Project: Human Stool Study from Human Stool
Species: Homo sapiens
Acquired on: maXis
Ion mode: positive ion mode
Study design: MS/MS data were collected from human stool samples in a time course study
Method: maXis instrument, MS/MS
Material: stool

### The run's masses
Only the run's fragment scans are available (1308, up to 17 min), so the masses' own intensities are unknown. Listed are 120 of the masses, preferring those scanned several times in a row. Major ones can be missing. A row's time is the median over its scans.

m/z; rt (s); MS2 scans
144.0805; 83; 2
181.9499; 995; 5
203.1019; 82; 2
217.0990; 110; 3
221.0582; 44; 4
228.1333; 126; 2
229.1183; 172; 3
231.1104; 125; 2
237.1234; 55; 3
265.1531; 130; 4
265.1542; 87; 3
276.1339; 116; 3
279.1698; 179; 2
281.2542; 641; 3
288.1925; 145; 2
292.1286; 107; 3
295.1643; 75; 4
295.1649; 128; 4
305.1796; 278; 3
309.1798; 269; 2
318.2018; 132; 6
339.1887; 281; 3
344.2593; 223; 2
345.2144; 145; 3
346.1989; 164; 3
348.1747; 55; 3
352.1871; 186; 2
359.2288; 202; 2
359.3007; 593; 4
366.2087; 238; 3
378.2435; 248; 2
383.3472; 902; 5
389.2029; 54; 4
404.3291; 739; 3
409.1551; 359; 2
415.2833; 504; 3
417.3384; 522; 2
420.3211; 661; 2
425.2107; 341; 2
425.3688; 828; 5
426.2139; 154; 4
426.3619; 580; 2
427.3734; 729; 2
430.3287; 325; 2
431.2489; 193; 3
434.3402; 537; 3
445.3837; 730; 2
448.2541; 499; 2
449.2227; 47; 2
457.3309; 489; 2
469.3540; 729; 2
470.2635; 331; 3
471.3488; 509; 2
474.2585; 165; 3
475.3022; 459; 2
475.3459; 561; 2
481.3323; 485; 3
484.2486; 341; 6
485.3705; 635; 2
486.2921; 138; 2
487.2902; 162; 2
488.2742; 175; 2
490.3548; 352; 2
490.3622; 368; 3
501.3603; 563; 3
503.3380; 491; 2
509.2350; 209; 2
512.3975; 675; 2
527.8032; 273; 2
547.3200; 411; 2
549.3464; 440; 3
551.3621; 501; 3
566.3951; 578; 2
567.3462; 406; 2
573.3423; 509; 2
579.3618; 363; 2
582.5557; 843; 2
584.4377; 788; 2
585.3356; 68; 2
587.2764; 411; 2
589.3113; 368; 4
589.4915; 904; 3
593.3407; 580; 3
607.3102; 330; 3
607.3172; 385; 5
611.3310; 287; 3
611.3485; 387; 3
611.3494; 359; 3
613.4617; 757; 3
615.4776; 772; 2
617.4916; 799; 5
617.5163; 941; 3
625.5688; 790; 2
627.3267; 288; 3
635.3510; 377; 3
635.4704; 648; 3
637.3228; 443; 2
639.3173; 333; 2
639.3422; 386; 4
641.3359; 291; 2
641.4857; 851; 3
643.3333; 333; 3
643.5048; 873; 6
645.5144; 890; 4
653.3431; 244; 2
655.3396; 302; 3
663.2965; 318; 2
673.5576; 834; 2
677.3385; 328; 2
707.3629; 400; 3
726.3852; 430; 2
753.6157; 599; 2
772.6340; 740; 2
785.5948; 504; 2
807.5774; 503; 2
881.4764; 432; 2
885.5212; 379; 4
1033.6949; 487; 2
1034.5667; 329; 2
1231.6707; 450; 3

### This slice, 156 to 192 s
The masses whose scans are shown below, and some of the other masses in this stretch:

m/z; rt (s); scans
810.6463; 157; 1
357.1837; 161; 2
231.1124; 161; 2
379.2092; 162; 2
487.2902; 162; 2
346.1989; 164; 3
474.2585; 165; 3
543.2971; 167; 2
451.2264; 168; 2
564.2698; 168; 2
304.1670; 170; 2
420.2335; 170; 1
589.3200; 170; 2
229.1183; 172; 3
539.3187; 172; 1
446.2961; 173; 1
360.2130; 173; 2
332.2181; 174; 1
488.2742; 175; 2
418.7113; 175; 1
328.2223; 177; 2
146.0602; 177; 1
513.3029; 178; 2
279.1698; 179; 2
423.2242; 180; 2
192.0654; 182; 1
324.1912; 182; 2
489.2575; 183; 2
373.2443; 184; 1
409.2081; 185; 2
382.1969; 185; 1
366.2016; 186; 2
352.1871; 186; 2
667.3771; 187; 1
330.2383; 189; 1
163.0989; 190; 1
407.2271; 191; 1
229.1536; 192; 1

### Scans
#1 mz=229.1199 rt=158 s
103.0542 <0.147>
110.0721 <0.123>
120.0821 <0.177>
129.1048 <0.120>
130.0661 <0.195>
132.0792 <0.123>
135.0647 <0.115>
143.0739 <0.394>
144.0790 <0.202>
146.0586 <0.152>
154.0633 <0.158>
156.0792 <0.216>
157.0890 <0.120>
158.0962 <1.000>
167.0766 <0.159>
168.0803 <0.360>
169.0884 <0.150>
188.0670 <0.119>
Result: Unassigned.

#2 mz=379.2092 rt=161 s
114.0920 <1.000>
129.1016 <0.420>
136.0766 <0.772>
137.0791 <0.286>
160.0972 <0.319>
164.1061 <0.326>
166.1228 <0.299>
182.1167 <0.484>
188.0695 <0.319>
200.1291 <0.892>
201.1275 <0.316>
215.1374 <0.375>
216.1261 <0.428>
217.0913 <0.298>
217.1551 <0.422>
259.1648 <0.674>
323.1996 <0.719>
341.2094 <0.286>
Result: Precursor loses C6H10O5 to 217.1551.

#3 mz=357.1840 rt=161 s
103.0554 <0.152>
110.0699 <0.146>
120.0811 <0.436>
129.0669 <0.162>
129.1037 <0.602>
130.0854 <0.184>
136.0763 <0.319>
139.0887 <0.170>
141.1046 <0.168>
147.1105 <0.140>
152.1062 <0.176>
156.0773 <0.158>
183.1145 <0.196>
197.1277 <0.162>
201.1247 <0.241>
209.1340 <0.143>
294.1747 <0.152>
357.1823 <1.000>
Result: No annotation.

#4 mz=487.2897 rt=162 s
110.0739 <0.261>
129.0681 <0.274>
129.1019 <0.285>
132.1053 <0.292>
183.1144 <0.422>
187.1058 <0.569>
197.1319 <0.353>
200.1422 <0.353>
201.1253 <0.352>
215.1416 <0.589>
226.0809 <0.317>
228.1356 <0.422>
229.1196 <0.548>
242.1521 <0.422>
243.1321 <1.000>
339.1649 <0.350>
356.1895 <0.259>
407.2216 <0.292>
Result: Unassigned.

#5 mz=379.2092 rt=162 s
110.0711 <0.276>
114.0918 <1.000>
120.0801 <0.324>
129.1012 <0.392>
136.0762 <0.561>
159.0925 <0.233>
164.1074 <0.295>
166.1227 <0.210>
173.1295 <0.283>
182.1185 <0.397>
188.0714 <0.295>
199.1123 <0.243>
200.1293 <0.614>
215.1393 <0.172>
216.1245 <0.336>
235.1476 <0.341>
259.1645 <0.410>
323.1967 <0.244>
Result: Unknown.

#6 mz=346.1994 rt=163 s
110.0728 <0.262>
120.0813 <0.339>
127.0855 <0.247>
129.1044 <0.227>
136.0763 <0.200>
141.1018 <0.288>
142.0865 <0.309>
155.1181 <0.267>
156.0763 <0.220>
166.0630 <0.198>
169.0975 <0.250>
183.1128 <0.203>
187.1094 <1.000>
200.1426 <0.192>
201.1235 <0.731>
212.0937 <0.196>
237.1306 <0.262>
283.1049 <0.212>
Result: Ion formula probably C15H28N3O6+. A better scan would help confirm this. Estimated probability 0.51.
Peak formulas, by exact mass:
127.0855: C6H11N2O+
136.0763: C8H10NO+
141.1018: C7H13N2O+
142.0865: C7H12NO2+
155.1181: C8H15N2O+
156.0763: C6H10N3O2+
169.0975: C8H13N2O2+
183.1128: C9H15N2O2+
187.1094: C8H15N2O3+
200.1426: C14H18N+
201.1235: C9H17N2O3+
212.0937: C10H14NO4+

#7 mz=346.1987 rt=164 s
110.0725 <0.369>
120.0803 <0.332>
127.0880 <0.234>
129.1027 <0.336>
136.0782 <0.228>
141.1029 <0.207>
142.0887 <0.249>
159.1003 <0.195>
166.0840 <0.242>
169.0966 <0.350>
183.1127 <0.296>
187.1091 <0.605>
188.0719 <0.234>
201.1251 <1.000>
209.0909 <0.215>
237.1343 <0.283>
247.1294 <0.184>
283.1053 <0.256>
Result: Ion formula probably C15H28N3O6+. A better scan would help confirm this. Estimated probability 0.73.
Chance of each structure for C15H27N3O6 [M+H]+:
0.06 Leu-Asp-Val, CC(C)CC(N)C(=O)NC(CC(=O)O)C(=O)NC(C(=O)O)C(C)C
0.04 Asp-Val-Leu, CC(C)CC(NC(=O)C(NC(=O)C(N)CC(=O)O)C(C)C)C(=O)O
0.03 Val-Asp-Ile, CCC(C)C(NC(=O)C(CC(=O)O)NC(=O)C(N)C(C)C)C(=O)O
0.87 none of these
Peak formulas, by exact mass:
127.0880: C6H11N2O+
129.1027: C6H13N2O+
141.1029: C7H13N2O+
169.0966: C8H13N2O2+
183.1127: C9H15N2O2+
187.1091: C8H15N2O3+
188.0719: C11H10NO2+
201.1251: C9H17N2O3+
237.1343: C10H21O6+
247.1294: C10H19N2O5+ loss of C5H9NO

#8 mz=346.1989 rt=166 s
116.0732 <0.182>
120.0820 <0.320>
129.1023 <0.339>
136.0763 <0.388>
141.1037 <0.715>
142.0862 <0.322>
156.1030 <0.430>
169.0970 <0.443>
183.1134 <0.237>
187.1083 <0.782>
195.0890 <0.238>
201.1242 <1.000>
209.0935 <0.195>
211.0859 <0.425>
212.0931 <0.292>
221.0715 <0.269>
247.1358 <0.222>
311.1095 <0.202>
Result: Ion formula probably C15H28N3O6+. A better scan would help confirm this. Estimated probability 0.74.
Chance of each structure for C15H27N3O6 [M+H]+:
0.06 Leu-Asp-Val, CC(C)CC(N)C(=O)NC(CC(=O)O)C(=O)NC(C(=O)O)C(C)C
0.04 Asp-Val-Leu, CC(C)CC(NC(=O)C(NC(=O)C(N)CC(=O)O)C(C)C)C(=O)O
0.03 Val-Asp-Ile, CCC(C)C(NC(=O)C(CC(=O)O)NC(=O)C(N)C(C)C)C(=O)O
0.87 none of these
Peak formulas, by exact mass:
129.1023: C6H13N2O+
136.0763: C8H10NO+
141.1037: C7H13N2O+
142.0862: C7H12NO2+
156.1030: C8H14NO2+
169.0970: C8H13N2O2+
183.1134: C9H15N2O2+
187.1083: C8H15N2O3+
201.1242: C9H17N2O3+
212.0931: C10H14NO4+

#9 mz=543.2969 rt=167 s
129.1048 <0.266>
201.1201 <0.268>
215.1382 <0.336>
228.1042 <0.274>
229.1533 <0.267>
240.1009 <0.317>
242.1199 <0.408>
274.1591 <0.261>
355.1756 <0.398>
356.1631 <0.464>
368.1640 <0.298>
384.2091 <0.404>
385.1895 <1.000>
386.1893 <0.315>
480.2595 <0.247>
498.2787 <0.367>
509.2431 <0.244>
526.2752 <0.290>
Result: Precursor loses NH3 to 526.2752, CH3NO to 498.2787.

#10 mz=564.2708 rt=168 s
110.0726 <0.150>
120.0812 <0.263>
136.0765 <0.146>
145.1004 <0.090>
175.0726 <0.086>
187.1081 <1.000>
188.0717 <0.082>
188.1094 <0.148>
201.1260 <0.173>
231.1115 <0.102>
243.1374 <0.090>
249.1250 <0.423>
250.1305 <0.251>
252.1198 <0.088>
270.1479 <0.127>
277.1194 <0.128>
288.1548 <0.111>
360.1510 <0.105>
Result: Ranked ion formulas (unconfirmed): C31H38N3O7+ 0.15.

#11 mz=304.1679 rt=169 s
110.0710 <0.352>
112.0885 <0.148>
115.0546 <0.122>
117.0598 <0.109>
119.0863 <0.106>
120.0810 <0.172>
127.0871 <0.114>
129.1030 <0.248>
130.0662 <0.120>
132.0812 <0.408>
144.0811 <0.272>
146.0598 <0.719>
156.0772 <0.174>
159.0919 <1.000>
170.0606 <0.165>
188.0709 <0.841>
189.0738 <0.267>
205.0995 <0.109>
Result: C16H22N3O3+; most likely C16H21N3O3 as [M+H]+. No structure assigned. A better scan would help confirm this. Estimated probability 0.80.
Chance of each structure for C16H21N3O3 [M+H]+:
0.26 tryptophylvaline, CC(C)C(NC(=O)C(N)Cc1c[nH]c2ccccc12)C(=O)O
0.07 Val-trp, CC(C)C(N)C(=O)NC(Cc1c[nH]c2ccccc12)C(=O)O
0.67 none of these
Peak formulas, by exact mass:
110.0710: C5H8N3+
115.0546: C9H7+
119.0863: C9H11+
127.0871: C6H11N2O+
129.1030: C6H13N2O+
130.0662: C9H8N+
132.0812: C9H10N+
144.0811: C10H10N+
146.0598: C9H8NO+
156.0772: C6H10N3O2+
159.0919: C10H11N2+
170.0606: C11H8NO+
188.0709: C11H10NO2+
205.0995: C11H13N2O2+ loss of C5H9NO

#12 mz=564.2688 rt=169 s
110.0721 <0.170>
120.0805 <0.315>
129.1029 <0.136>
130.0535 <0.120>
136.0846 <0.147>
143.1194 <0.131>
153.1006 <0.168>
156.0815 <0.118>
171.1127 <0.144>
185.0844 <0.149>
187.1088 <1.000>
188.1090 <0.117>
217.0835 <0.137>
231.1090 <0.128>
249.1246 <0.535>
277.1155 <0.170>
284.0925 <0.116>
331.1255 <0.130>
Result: Ion formula probably C26H38N5O9+. A better scan would help confirm this. Estimated probability 0.58.
Chance of each structure for C26H37N5O9 [M+H]+:
0.11 CC(NC(=O)C1CCCN1C(=O)C(NC(=O)C(Cc1ccccc1)NC(=O)C(N)CCC(=O)O)C(C)O)C(=O)O (in silico)
0.89 none of these
Peak formulas, by exact mass:
110.0721: C5H8N3+
129.1029: C6H13N2O+
143.1194: C7H15N2O+
156.0815: C11H10N+
171.1127: C8H15N2O2+
187.1088: C8H15N2O3+
188.1090: C12H14NO+
217.0835: C8H13N2O5+
231.1090: C8H15N4O4+

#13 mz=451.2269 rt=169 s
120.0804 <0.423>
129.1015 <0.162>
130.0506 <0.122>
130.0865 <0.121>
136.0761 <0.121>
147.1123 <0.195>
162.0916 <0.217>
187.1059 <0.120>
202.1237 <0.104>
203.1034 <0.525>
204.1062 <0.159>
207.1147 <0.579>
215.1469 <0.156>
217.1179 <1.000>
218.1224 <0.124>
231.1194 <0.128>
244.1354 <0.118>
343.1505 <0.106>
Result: Ranked ion formulas (unconfirmed): C23H35N2O5S+ 0.10.

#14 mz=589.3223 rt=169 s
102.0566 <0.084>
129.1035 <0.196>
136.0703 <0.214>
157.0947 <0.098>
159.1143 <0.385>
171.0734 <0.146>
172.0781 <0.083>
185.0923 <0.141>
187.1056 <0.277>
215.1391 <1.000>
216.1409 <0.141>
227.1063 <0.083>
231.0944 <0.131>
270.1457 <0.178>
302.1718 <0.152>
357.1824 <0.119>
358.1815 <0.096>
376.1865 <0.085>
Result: C25H45N6O10+; most likely C25H44N6O10 as [M+H]+. No structure assigned. A better scan would help confirm this. Estimated probability 0.72.
Peak formulas, by exact mass:
102.0566: C4H8NO2+
129.1035: C6H13N2O+
159.1143: C7H15N2O2+
185.0923: C8H13N2O3+
215.1391: C10H19N2O3+
270.1457: C12H20N3O4+
358.1815: C12H28N3O9+
376.1865: C14H26N5O7+

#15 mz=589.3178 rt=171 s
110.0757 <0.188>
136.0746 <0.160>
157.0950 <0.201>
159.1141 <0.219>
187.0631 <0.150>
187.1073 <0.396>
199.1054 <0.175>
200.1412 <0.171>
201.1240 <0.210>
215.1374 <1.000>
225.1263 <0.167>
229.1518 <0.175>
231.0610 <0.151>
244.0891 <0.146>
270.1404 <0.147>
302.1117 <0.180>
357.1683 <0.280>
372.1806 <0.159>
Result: Ion formula probably C25H45N6O10+. A better scan would help confirm this. Estimated probability 0.68.
Peak formulas, by exact mass:
159.1141: C7H15N2O2+
187.1073: C8H15N2O3+
199.1054: C4H15N4O5+
201.1240: C9H17N2O3+
225.1263: C16H17O+
270.1404: C7H20N5O6+
357.1683: C16H25N2O7+
372.1806: C16H26N3O7+

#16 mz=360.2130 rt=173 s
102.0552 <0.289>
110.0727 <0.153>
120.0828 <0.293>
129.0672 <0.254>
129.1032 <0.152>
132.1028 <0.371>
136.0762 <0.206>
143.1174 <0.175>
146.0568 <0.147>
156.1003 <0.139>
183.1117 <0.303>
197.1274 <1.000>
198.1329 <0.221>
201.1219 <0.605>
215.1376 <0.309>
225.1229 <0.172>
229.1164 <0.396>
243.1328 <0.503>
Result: Ranked ion formulas (unconfirmed): C16H30N3O6+ 0.13. Small ions: 102.0552 C4H8NO2+.

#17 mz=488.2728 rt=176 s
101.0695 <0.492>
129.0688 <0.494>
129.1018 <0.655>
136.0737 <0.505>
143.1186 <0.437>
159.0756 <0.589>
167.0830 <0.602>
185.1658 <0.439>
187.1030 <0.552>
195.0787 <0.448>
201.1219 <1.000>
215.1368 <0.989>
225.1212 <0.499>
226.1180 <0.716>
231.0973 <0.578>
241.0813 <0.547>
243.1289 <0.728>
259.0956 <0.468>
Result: Ion formula probably C21H38N5O8+. A better scan would help confirm this. Estimated probability 0.69.
Peak formulas, by exact mass:
129.0688: C10H9+
129.1018: C6H13N2O+
143.1186: C7H15N2O+
159.0756: C6H11N2O3+
167.0830: C8H11N2O2+
185.1658: C10H21N2O+
226.1180: C10H16N3O3+
231.0973: C9H15N2O5+
241.0813: C10H13N2O5+
243.1289: C6H19N4O6+

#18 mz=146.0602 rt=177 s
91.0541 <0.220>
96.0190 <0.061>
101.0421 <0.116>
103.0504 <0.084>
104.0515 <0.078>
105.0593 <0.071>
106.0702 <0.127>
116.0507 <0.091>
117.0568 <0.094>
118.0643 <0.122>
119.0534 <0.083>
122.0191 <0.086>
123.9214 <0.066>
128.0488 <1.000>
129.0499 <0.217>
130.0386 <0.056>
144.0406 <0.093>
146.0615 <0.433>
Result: Ion formula C9H8NO+; adduct and structure open. A better scan would help confirm this. Estimated probability 0.97.
Peak formulas, by exact mass:
91.0541: C7H7+ loss of C2HNO
104.0515: C7H6N+ loss of C2H2O
116.0507: C8H6N+ loss of CH2O
118.0643: C8H8N+ loss of CO
128.0488: C9H6N+ loss of H2O
146.0615: precursor

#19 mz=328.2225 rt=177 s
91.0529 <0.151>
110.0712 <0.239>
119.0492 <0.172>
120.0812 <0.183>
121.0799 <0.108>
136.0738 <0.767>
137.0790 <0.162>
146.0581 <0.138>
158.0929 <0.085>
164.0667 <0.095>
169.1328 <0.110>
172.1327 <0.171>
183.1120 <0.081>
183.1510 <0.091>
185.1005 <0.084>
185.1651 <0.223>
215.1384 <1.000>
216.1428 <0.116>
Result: Ranked ion formulas (unconfirmed): C16H30N3O4+ 0.19.

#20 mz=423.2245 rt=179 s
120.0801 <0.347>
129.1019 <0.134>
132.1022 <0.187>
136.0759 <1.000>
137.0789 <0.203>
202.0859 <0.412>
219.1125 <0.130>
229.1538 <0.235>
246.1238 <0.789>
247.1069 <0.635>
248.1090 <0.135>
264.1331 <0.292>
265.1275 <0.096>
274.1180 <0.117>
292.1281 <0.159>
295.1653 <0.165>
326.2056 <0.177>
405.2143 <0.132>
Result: C20H31N4O6+; most likely C20H30N4O6 as [M+H]+. No structure assigned. Estimated probability 0.96.
Chance of each structure for C20H30N4O6 [M+H]+:
0.08 Gln-Tyr-Leu, CC(C)CC(NC(=O)C(Cc1ccc(O)cc1)NC(=O)C(N)CCC(N)=O)C(=O)O
0.06 Gln-Tyr-Ile, CCC(C)C(NC(=O)C(Cc1ccc(O)cc1)NC(=O)C(N)CCC(N)=O)C(=O)O
0.86 none of these
Peak formulas, by exact mass:
129.1019: C6H13N2O+
132.1022: C6H14NO2+
136.0759: C8H10NO+
202.0859: C12H12NO2+
219.1125: C12H15N2O2+
229.1538: C11H21N2O3+
246.1238: C13H16N3O2+
247.1069: C13H15N2O3+
264.1331: C13H18N3O3+
274.1180: C14H16N3O3+
292.1281: C14H18N3O4+
295.1653: C15H23N2O4+
326.2056: C16H28N3O4+ loss of C4H3NO2
405.2143: C20H29N4O5+ loss of H2O

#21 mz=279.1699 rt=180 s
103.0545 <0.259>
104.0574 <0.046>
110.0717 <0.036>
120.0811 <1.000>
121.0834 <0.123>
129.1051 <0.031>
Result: [M+H]+ of C15H22N2O3; a weak lead is 2-[[(2S)-2-amino-3-phenylpropanoyl]amino]hexanoic acid, CCCCC(NC(=O)C(N)Cc1ccccc1)C(=O)O or something close to it. Estimated probability 0.52. Likely class: Carboxylic acids and derivatives.
Peak formulas, by exact mass:
103.0545: C8H7+

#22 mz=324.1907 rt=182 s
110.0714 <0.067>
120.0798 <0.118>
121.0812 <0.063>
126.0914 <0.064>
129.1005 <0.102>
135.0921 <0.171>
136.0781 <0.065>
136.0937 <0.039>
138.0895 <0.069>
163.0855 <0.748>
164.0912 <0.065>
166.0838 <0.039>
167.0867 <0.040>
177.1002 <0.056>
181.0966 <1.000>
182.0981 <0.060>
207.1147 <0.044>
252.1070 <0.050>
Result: Ion formula probably C14H27N3NaO4+. This spectrum alone may not be enough to confirm it. Estimated probability 0.57.
Peak formulas, by exact mass:
110.0714: C5H8N3+
126.0914: C7H12NO+
129.1005: C6H13N2O+
135.0921: C8H11N2+
138.0895: C6H13NNaO+
177.1002: C8H14N2NaO+
207.1147: C11H15N2O2+

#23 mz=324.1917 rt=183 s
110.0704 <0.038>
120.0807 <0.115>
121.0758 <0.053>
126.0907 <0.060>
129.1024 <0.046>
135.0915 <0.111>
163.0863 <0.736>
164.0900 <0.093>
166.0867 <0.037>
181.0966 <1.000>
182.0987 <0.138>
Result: Ion formula probably C14H27N3NaO4+. This spectrum alone may not be enough to confirm it. Estimated probability 0.58.
Peak formulas, by exact mass:
121.0758: C7H9N2+
129.1024: C6H13N2O+
135.0915: C8H11N2+

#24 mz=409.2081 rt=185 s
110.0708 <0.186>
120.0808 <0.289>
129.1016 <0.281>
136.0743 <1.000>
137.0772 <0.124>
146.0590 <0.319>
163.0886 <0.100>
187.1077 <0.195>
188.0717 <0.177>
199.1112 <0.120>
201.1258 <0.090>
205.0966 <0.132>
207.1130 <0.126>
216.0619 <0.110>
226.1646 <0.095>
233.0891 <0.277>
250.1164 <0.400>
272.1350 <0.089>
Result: Unknown.

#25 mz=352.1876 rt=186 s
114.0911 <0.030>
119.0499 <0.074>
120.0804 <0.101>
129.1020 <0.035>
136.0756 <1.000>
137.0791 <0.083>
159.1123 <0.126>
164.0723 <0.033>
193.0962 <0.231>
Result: C17H26N3O5+; most likely C17H25N3O5 as [M+H]+. No structure assigned. A better scan would help confirm this. Estimated probability 0.92.
Chance of each structure for C17H25N3O5 [M+H]+:
0.06 Gly-Tyr-Leu, CC(C)CC(NC(=O)C(Cc1ccc(O)cc1)NC(=O)CN)C(=O)O
0.04 Gly-Leu-Tyr, CC(C)CC(NC(=O)CN)C(=O)NC(Cc1ccc(O)cc1)C(=O)O
0.90 none of these
Peak formulas, by exact mass:
119.0499: C8H7O+
136.0756: C8H10NO+
159.1123: C7H15N2O2+
193.0962: C10H13N2O2+

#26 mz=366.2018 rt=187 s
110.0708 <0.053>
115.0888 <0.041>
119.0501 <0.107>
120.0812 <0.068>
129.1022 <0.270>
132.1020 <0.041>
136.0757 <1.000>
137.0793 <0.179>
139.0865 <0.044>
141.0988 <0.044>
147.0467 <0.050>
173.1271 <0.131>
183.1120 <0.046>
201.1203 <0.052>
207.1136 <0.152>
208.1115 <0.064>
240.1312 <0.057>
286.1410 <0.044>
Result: C18H28N3O5+; most likely C18H27N3O5 as [M+H]+. No structure assigned. Estimated probability 0.98.
Chance of each structure for C18H27N3O5 [M+H]+:
0.07 Tyr-Ala-Leu, CC(C)CC(NC(=O)C(C)NC(=O)C(N)Cc1ccc(O)cc1)C(=O)O
0.03 Ala-Tyr-Leu, CC(C)CC(NC(=O)C(Cc1ccc(O)cc1)NC(=O)C(C)N)C(=O)O
0.90 none of these
Peak formulas, by exact mass:
110.0708: C5H8N3+
119.0501: C8H7O+
129.1022: C6H13N2O+
132.1020: C6H14NO2+
136.0757: C8H10NO+
173.1271: C8H17N2O2+
183.1120: C9H15N2O2+
207.1136: C11H15N2O2+
208.1115: C15H14N+

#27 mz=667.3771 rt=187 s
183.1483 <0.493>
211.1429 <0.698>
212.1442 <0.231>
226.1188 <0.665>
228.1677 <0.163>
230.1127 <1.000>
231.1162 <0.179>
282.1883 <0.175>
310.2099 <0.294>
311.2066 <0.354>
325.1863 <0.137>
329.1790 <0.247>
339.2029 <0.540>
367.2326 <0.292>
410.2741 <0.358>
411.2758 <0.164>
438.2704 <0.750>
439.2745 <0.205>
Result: No annotation.

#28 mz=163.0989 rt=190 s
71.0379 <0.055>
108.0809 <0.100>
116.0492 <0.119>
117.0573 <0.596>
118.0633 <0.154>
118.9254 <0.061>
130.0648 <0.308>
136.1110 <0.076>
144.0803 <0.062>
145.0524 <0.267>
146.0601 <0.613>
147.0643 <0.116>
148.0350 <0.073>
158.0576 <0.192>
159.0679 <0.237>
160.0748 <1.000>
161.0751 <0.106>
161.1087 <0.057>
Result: Ranked ion formulas (unconfirmed): C8H11N4+ 0.10. Precursor loses C2H6O to 117.0573.

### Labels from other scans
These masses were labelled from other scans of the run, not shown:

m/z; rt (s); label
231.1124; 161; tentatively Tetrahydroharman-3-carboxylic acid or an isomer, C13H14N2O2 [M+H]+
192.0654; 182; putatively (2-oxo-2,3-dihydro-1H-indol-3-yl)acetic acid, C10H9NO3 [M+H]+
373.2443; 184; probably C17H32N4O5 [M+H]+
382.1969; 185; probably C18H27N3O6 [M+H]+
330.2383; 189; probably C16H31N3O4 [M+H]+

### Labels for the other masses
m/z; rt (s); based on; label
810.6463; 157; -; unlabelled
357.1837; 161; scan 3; unlabelled
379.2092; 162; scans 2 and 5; unlabelled
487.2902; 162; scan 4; unlabelled
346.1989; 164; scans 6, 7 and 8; tentatively C15H28N3O6+
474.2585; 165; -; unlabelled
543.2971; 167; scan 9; unlabelled
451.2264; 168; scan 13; unlabelled
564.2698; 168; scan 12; tentatively C26H38N5O9+
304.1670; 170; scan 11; probably C16H21N3O3 [M+H]+
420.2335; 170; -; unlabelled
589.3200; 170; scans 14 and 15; probably C25H44N6O10 [M+H]+
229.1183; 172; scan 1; unlabelled
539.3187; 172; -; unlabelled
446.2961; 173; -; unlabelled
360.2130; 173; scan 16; unlabelled
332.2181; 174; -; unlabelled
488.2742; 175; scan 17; tentatively C21H38N5O8+
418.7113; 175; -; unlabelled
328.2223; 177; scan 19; unlabelled
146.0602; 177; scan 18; probably C9H8NO+
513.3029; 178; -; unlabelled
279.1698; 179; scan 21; tentatively 2-[[(2S)-2-amino-3-phenylpropanoyl]amino]hexanoic acid or an isomer, C15H22N2O3 [M+H]+
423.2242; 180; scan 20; probably C20H30N4O6 [M+H]+
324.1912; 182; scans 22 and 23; tentatively C14H27N3NaO4+
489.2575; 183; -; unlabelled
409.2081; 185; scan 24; unlabelled
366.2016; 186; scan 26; probably C18H27N3O5 [M+H]+
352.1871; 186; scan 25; probably C17H25N3O5 [M+H]+
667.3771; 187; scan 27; unlabelled
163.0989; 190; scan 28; unlabelled
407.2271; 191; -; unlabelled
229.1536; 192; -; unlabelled